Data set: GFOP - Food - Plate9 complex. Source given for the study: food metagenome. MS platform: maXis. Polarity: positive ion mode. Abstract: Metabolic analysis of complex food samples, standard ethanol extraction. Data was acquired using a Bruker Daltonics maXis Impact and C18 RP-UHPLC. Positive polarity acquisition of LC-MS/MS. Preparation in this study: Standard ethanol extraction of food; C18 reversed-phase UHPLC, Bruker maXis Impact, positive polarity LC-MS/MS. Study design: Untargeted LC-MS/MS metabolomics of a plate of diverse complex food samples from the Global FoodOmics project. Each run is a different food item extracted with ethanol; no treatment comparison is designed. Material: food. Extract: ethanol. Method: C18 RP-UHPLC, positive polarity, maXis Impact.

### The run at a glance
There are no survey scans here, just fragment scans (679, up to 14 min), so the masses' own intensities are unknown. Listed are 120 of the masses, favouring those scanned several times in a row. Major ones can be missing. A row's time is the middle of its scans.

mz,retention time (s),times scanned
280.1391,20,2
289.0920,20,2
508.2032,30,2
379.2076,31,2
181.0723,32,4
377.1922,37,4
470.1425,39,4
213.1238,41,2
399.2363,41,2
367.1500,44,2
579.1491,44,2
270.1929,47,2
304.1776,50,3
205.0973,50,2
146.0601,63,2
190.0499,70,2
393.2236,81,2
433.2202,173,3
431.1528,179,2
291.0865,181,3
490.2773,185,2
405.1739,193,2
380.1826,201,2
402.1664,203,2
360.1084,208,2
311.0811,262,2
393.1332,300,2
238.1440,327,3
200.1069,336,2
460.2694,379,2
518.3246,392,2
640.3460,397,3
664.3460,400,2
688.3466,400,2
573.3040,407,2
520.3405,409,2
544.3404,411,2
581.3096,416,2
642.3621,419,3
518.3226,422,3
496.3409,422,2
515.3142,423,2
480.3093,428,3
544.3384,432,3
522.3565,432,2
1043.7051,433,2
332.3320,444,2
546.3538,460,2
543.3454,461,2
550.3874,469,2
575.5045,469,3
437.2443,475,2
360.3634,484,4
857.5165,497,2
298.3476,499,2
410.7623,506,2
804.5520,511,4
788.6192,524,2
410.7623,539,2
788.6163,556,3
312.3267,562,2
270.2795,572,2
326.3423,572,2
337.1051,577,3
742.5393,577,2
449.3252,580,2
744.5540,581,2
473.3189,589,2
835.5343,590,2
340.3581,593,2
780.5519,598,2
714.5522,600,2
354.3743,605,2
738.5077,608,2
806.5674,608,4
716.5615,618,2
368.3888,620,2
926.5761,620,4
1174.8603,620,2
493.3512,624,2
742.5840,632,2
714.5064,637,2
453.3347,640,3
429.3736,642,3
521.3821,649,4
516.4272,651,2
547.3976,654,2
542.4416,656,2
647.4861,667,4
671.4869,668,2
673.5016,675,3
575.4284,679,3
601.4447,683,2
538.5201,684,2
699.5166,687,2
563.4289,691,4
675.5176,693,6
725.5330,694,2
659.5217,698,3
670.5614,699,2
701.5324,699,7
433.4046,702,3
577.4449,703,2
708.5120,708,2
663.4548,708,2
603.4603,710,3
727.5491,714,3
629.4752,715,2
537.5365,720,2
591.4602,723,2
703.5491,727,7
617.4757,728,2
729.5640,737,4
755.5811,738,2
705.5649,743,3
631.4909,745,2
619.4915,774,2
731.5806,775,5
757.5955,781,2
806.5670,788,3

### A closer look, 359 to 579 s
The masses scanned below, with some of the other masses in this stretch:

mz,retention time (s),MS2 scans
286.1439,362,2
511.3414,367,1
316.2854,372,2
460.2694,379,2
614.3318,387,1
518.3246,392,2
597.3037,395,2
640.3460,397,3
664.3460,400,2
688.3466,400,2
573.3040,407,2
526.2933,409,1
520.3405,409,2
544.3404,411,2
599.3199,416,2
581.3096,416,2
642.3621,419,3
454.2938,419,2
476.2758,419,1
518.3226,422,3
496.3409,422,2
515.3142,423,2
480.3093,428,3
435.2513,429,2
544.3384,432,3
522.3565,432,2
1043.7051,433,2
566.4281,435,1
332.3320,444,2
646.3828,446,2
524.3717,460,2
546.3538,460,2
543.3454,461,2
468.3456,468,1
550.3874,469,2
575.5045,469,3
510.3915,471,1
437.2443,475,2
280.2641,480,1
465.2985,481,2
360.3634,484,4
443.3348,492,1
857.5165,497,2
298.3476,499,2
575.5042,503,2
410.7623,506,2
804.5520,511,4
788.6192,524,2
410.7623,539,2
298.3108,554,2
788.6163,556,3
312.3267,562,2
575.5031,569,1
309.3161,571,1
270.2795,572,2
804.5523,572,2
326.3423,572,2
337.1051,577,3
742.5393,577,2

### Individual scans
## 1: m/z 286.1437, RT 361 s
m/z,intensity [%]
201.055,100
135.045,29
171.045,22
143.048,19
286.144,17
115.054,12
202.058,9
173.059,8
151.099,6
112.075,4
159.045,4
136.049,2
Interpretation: Piperine, C17H19NO3, [M+H]+, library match (level 2). SMILES O=C(C=CC=Cc1ccc2c(c1)OCO2)N1CCCCC1.
Assigned peaks:
- m/z 112.075 C6H10NO+ (piece *C(=O)N1CCCCC1)
- m/z 115.054 C9H7+ (loss of C8H13NO3)
- m/z 135.045 C8H7O2+ (loss of C9H13NO)
- m/z 159.045 C10H7O2+ (loss of C7H13NO)
- m/z 171.045 C11H7O2+ (loss of C6H13NO)
- m/z 201.055 C12H9O3+ (piece *C(=O)C=CC=Cc1ccc2c(c1)OCO2)
- m/z 286.144 C17H20NO3+ precursor

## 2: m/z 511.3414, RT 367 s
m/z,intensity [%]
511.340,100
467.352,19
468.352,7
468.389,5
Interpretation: Best ion formula, uncertain: C30H48NaO5+.
Structure candidates for C30H48O5 [M+Na]+, most likely first:
- Asiatic Acid, CC1CCC2(C(=O)O)CCC3(C)C(=CCC4C5(C)CC(O)C(O)C(C)(CO)C5CCC43C)C2C1C, p=0.38
- other, p=0.62
Assigned peaks:
- m/z 467.352 C29H48NaO3+ (loss of CO2)
- m/z 511.340 C30H48NaO5+ precursor

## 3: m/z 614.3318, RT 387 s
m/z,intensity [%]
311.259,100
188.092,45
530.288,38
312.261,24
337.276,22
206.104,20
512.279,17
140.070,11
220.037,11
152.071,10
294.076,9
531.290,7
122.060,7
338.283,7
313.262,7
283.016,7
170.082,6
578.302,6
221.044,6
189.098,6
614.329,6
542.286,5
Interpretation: Best ion formula, uncertain: C27H53NO12P+.
Structure candidates for C27H52NO12P [M+H]+, most likely first:
- CCCCCCC=CCCCCCCCC(=O)OCC(O)COP(=O)(O)OCCNCC1(O)OCC(O)C(O)C1O (in silico), p=0.09
- CCCCCCC=CCCCCCCCC(=O)OC(CO)COP(=O)(O)OCCNCC1(O)OCC(O)C(O)C1O (in silico), p=0.04
- other, p=0.87
Assigned peaks:
- m/z 122.060 C7H8NO+
- m/z 152.071 C8H10NO2+
- m/z 170.082 C8H12NO3+
- m/z 188.092 C8H14NO4+
- m/z 206.104 C8H16NO5+
- m/z 220.037 C7H11NO5P+
- m/z 283.016 C15H8O4P+
- m/z 294.076 C17H12NO4+
- m/z 311.259 C19H35O3+
- m/z 338.283 C17H41NO3P+
- m/z 512.279 C26H43NO7P+
- m/z 530.288 C26H45NO8P+
- m/z 614.329 C27H53NO12P+ precursor

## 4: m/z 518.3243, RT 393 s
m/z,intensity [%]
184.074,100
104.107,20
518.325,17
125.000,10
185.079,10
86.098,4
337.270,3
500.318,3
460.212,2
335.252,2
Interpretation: Lipid: LPC 18:3 (C26H48NO7P, [M+H]+).
Assigned peaks:
- m/z 104.107 C5H14NO+
- m/z 125.000 C2H6O4P+
- m/z 184.074 C5H15NO4P+
- m/z 518.325 C26H49NO7P+ precursor

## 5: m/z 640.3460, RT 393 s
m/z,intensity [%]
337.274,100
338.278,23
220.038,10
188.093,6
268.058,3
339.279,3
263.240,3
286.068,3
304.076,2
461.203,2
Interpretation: Composition C29H55NO12P+; not identified further.
Assigned peaks:
- m/z 188.093 C8H14NO4+
- m/z 220.038 C7H11NO5P+
- m/z 337.274 C21H37O3+

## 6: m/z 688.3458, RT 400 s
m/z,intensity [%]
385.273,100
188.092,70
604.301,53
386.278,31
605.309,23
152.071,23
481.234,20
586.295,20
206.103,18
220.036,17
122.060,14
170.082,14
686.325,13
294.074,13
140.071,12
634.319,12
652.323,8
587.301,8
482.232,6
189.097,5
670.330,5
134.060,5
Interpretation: [M+H]+ of C33H54NO12P; a weak lead is CCC=CCC=CCC=CCC=CCC=CCC=CCCC(=O)OC(CO)COP(=O)(O)OCCNCC1(O)OCC(O)C(O)C1O or something close to it.
Structure candidates for C33H54NO12P [M+H]+, most likely first:
- CCC=CCC=CCC=CCC=CCC=CCC=CCCC(=O)OC(CO)COP(=O)(O)OCCNCC1(O)OCC(O)C(O)C1O, p=0.37
- CCC=CCC=CCC=CCC=CCC=CCC=CCCC(=O)OCC(O)COP(=O)(O)OCCNCC1(O)OCC(O)C(O)C1O, p=0.33
- other, p=0.30
Assigned peaks:
- m/z 122.060 C7H8NO+
- m/z 134.060 C8H8NO+
- m/z 140.071 C7H10NO2+
- m/z 152.071 C8H10NO2+
- m/z 170.082 C8H12NO3+
- m/z 188.092 C8H14NO4+
- m/z 206.103 C8H16NO5+
- m/z 220.036 C11H8O5+•
- m/z 294.074 C10H17NO7P+
- m/z 385.273 C18H42O6P+
- m/z 481.234 C24H35NO9+•
- m/z 482.232 C24H37NO7P+
- m/z 586.295 C32H45NO7P+
- m/z 587.301 C29H48O10P+ (loss of C4H7NO2)
- m/z 604.301 C29H49O11P+•
- m/z 605.309 C29H50O11P+ (loss of C4H5NO)

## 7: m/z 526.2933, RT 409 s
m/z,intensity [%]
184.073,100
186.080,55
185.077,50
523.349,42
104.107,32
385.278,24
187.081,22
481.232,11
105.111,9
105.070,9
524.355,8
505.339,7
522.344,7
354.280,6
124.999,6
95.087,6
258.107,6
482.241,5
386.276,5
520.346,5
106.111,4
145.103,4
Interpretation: Best ion formula, uncertain: C27H45NO7P+.
Assigned peaks:
- m/z 104.107 C5H14NO+
- m/z 105.070 C8H9+
- m/z 124.999 C2H6O4P+
- m/z 184.073 C5H15NO4P+
- m/z 354.280 C24H36NO+ (loss of C3H9O6P)

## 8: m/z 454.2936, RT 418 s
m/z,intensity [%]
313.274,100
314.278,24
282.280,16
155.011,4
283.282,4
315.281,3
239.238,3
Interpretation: lysophosphatidylethanolamine; LPE 16:0; C21H44NO7P; [M+H]+. The spectrum gives chain length, not branching or attachment site.
Assigned peaks:
- m/z 155.011 C3H8O5P+
- m/z 282.280 C18H36NO+ (loss of C3H9O6P)
- m/z 313.274 C19H37O3+ (loss of C2H8NO4P)

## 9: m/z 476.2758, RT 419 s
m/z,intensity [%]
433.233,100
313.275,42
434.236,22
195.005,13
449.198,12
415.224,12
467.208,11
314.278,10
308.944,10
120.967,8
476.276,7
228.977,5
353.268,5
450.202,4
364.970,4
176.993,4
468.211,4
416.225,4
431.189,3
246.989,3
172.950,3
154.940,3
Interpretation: Elutes with scan 8, and together they fit one molecule, C21H44NO7P, as [M+H]+ there and [M+Na]+ here. A weak lead: LPE 16:0, C21H44NO7P, [M+Na]+.
Assigned peaks:
- m/z 313.275 C19H37O3+ (loss of C2H7NNaO4P)
- m/z 353.268 C19H38NaO4+ (loss of C2H6NO3P)
- m/z 415.224 C19H37NaO6P+ (loss of C2H7NO)
- m/z 433.233 C19H39NaO7P+ (loss of C2H5N)
- m/z 476.276 C21H44NNaO7P+ precursor

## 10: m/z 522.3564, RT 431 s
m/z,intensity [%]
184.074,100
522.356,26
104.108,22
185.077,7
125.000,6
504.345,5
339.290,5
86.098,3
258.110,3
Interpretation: Level 3: LPC 18:1 | C26H52NO7P | [M+H]+.
Assigned peaks:
- m/z 104.108 C5H14NO+
- m/z 125.000 C2H6O4P+
- m/z 184.074 C5H15NO4P+
- m/z 339.290 C21H39O3+ (loss of C5H14NO4P)
- m/z 504.345 C26H51NO6P+ (loss of H2O)
- m/z 522.356 C26H53NO7P+ precursor

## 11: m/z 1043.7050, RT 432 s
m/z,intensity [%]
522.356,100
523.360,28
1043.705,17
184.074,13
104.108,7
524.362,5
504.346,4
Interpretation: Elutes with scan 10, and the two masses fit one molecule, C26H52NO7P, as [M+H]+ there and [2M+H]+ here. That would make the ion C52H105N2O14P2+.

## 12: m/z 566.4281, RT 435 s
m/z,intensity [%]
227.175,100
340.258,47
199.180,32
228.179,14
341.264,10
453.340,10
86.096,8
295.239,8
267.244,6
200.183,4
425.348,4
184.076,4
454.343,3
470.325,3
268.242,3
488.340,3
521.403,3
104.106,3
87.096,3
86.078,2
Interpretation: C30H56N5O5+; most likely C30H55N5O5 as [M+H]+. No structure assigned. Class: Carboxylic acids and derivatives.
Structure candidates for C30H55N5O5 [M+H]+, most likely first:
- CC(C)CC1NC(=O)C(CC(C)C)NC(=O)C(CC(C)C)NC(=O)C(CC(C)C)NC(=O)C(CC(C)C)NC1=O, p=0.19
- Viscumamide, CCC(C)C1NC(=O)C(CC(C)C)NC(=O)C(C(C)CC)NC(=O)C(CC(C)C)NC(=O)C(CC(C)C)NC1=O, p=0.13
- Clavatustide C, CCC(C)C1NC(=O)C(CC(C)C)NC(=O)C(CC(C)C)NC(=O)C(CC(C)C)NC(=O)C(C(C)CC)NC1=O, p=0.07
- Cyclo-(L-Ile-Leu-Leu-Leu-Leu), CCC(C)C1NC(=O)C(CC(C)C)NC(=O)C(CC(C)C)NC(=O)C(CC(C)C)NC(=O)C(CC(C)C)NC1=O, p=0.07
- other, p=0.54
Assigned peaks:
- m/z 86.096 C5H12N+
- m/z 227.175 C12H23N2O2+
- m/z 267.244 C16H31N2O+
- m/z 295.239 C17H31N2O2+

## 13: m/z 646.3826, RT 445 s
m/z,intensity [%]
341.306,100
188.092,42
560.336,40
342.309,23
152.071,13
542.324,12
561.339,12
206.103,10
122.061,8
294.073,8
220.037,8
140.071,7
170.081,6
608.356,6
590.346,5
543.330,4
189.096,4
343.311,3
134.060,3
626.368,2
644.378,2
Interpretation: By mass alone: 152.071 C8H10NO2+, 140.071 C7H10NO2+, 122.061 C7H8NO+. Formula: undetermined. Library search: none.

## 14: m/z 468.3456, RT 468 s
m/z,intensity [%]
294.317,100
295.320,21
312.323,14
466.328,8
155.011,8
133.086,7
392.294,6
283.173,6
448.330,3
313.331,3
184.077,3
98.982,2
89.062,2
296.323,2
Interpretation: A weak lead: LPE O-18:0, C23H50NO6P, [M+H]+. This spectrum alone may not be enough to confirm it.
Assigned peaks:
- m/z 155.011 C3H8O5P+
- m/z 294.317 C20H40N+
- m/z 392.294 C20H43NO4P+ (loss of C3H8O2)

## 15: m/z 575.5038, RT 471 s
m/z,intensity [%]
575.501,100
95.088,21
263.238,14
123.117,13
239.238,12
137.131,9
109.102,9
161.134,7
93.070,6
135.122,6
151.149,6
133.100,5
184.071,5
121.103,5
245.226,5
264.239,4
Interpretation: By mass alone: 123.117 C9H15+, 93.070 C7H9+. Formula: undetermined. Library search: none.

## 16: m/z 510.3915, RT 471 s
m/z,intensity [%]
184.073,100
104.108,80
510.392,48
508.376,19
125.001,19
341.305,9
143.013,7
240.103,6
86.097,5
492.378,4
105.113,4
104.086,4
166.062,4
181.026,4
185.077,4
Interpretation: Likely the lipid LPC O-18:0 (C26H56NO6P, [M+H]+).
Assigned peaks:
- m/z 86.097 C5H12N+
- m/z 104.108 C5H14NO+
- m/z 125.001 C2H6O4P+
- m/z 184.073 C5H15NO4P+
- m/z 341.305 C21H41O3+
- m/z 510.392 C26H57NO6P+ precursor

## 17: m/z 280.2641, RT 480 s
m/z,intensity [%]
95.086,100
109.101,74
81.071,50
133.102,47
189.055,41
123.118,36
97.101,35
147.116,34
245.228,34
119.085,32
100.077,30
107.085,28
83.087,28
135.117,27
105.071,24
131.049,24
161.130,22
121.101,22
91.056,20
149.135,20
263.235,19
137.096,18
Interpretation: A weak lead: FA 18:2 amide, C18H33NO, [M+H]+.
Assigned peaks:
- m/z 81.071 C6H9+ (loss of C12H25NO)
- m/z 95.086 C7H11+ (loss of C11H23NO)
- m/z 97.101 C7H13+ (loss of C11H21NO)
- m/z 105.071 C8H9+
- m/z 107.085 C8H11+ (loss of C10H23NO)
- m/z 109.101 C8H13+ (loss of C10H21NO)
- m/z 121.101 C9H13+ (loss of C9H21NO)
- m/z 123.118 C9H15+ (loss of C9H19NO)
- m/z 133.102 C10H13+
- m/z 135.117 C10H15+ (loss of C8H19NO)
- m/z 137.096 C9H13O+ (loss of C9H21N)

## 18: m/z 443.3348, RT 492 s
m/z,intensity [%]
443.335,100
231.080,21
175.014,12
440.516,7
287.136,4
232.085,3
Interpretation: Best ion formula, uncertain: C23H48NaO6+. This ion alone may not settle the call.

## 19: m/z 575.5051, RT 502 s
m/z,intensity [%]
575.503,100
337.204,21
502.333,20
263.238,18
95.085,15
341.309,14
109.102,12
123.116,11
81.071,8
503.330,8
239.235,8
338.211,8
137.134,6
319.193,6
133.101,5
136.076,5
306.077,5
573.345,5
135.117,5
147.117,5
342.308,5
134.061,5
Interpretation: Best ion formula, uncertain: C37H67O4+. A better scan would help confirm this.

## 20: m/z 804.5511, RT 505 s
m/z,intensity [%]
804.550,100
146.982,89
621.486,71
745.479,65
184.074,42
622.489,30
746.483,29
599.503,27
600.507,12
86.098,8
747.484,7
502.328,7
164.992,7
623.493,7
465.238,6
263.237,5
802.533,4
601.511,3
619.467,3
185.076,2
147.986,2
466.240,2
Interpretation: A weak lead: PC 36:4, C44H80NO8P, [M+Na]+.
Assigned peaks:
- m/z 146.982 C2H5NaO4P+
- m/z 164.992 C2H7NaO5P+
- m/z 263.237 C18H31O+
- m/z 465.238 C23H39NaO6P+
- m/z 502.328 C24H50NNaO6P+
- m/z 745.479 C41H71NaO8P+ (loss of C3H9N)
- m/z 804.550 C44H80NNaO8P+ precursor

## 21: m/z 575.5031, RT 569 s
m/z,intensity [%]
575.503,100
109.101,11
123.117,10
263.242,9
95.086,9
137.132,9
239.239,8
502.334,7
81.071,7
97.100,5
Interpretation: C37H67O4+; most likely C37H68O5 as [M+H-H2O]+. No structure assigned.
Assigned peaks:
- m/z 81.071 C6H9+
- m/z 95.086 C7H11+
- m/z 109.101 C8H13+
- m/z 123.117 C9H15+
- m/z 137.132 C10H17+
- m/z 575.503 C37H67O4+ precursor

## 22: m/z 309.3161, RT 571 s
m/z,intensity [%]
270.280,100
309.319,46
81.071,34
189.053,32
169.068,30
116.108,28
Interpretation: Composition C21H41O+; not identified further. This ion alone may not settle the call. Much of the strong signal is not assigned to this ion.

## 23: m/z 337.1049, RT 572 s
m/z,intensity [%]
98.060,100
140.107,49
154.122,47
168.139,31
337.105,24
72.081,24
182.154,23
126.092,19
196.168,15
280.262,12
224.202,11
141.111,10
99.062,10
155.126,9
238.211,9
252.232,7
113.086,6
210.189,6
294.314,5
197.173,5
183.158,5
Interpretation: By mass alone: 168.139 C10H18NO+, 140.107 C8H14NO+, 126.092 C7H12NO+, 72.081 C4H10N+. Ranked ion formulas (unconfirmed): C16H21N2O2S2+ 0.16. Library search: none.

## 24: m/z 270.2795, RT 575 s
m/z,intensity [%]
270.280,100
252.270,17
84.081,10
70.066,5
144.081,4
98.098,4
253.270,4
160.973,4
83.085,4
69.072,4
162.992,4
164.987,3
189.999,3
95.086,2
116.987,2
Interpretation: C17H36NO+; most likely C17H35NO as [M+H]+. No structure assigned.

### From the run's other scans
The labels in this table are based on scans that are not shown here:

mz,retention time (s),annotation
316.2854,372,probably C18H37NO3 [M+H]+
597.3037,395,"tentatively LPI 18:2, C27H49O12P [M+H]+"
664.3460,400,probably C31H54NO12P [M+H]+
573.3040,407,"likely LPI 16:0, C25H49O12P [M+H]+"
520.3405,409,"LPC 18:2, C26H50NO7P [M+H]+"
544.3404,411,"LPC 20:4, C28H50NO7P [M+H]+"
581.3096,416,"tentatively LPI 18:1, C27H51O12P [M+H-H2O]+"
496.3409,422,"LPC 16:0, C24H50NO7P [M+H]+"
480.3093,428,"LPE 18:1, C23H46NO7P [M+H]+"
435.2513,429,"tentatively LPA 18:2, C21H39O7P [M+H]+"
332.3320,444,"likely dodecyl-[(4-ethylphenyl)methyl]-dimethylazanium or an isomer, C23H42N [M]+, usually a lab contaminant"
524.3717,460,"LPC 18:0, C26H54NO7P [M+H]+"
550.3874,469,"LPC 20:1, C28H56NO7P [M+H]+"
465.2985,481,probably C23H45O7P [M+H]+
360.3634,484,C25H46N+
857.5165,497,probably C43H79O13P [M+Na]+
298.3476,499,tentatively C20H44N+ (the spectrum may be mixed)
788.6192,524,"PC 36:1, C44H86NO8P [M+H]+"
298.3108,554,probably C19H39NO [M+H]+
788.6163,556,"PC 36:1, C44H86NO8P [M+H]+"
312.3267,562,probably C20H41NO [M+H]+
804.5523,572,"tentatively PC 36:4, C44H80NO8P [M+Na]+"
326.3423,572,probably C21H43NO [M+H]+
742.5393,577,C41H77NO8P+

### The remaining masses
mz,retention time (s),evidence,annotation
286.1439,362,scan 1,"putatively Piperine, C17H19NO3 [M+H]+"
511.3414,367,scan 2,tentatively C30H48NaO5+
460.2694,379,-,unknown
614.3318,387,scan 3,tentatively C27H53NO12P+
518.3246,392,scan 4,"LPC 18:3, C26H48NO7P [M+H]+"
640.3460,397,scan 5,C29H55NO12P+
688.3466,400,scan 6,"tentatively CCC=CCC=CCC=CCC=CCC=CCC=CCCC(=O)OC(CO)COP(=O)(O)OCCNCC1(O)OCC(O)C(O)C1O or an isomer, C33H54NO12P [M+H]+"
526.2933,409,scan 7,tentatively C27H45NO7P+
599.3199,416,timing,probably [M+H]+ of the molecule that gives 581.3096 (tentatively LPI 18:1)
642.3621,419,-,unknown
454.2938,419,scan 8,"LPE 16:0, C21H44NO7P [M+H]+"
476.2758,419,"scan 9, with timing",probably [M+Na]+ of the molecule that gives 454.2938 (LPE 16:0)
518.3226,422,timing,probably [M+Na]+ of the molecule that gives 496.3409 (LPC 16:0)
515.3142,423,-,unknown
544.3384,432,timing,probably [M+Na]+ of the molecule that gives 522.3565 (LPC 18:1)
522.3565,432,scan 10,"LPC 18:1, C26H52NO7P [M+H]+"
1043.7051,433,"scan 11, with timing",probably [2M+H]+ of the molecule that gives 522.3565 (LPC 18:1)
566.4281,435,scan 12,probably C30H55N5O5 [M+H]+
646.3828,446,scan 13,unknown
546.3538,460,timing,probably [M+Na]+ of the molecule that gives 524.3717 (LPC 18:0)
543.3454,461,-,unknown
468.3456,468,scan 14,"tentatively LPE O-18:0, C23H50NO6P [M+H]+"
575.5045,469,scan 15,unknown
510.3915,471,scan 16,"likely LPC O-18:0, C26H56NO6P [M+H]+"
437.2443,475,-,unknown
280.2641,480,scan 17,"tentatively FA 18:2 amide, C18H33NO [M+H]+"
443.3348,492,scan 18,tentatively C23H48NaO6+
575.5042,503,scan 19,tentatively C37H67O4+
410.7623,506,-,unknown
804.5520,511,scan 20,"tentatively PC 36:4, C44H80NO8P [M+Na]+"
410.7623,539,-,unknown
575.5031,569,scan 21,probably C37H68O5 [M+H-H2O]+
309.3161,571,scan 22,probably C21H41O+ (the spectrum may be mixed)
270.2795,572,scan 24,probably C17H35NO [M+H]+
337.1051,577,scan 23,unknown

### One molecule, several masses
- At 416 s, 2 masses probably come from one molecule, tentatively LPI 18:1 (C27H51O12P): 581.3096 [M+H-H2O]+ and 599.3199 [M+H]+.
- At 419 s, 2 masses probably come from one molecule, LPE 16:0 (C21H44NO7P): 454.2938 [M+H]+ and 476.2758 [M+Na]+.
- At 422 s, 2 masses probably come from one molecule, LPC 16:0 (C24H50NO7P): 496.3409 [M+H]+ and 518.3226 [M+Na]+.
- At 432 s, 3 masses probably come from one molecule, LPC 18:1 (C26H52NO7P): 522.3565 [M+H]+, 544.3384 [M+Na]+ and 1043.7051 [2M+H]+.
- At 460 s, 2 masses probably come from one molecule, LPC 18:0 (C26H54NO7P): 524.3717 [M+H]+ and 546.3538 [M+Na]+.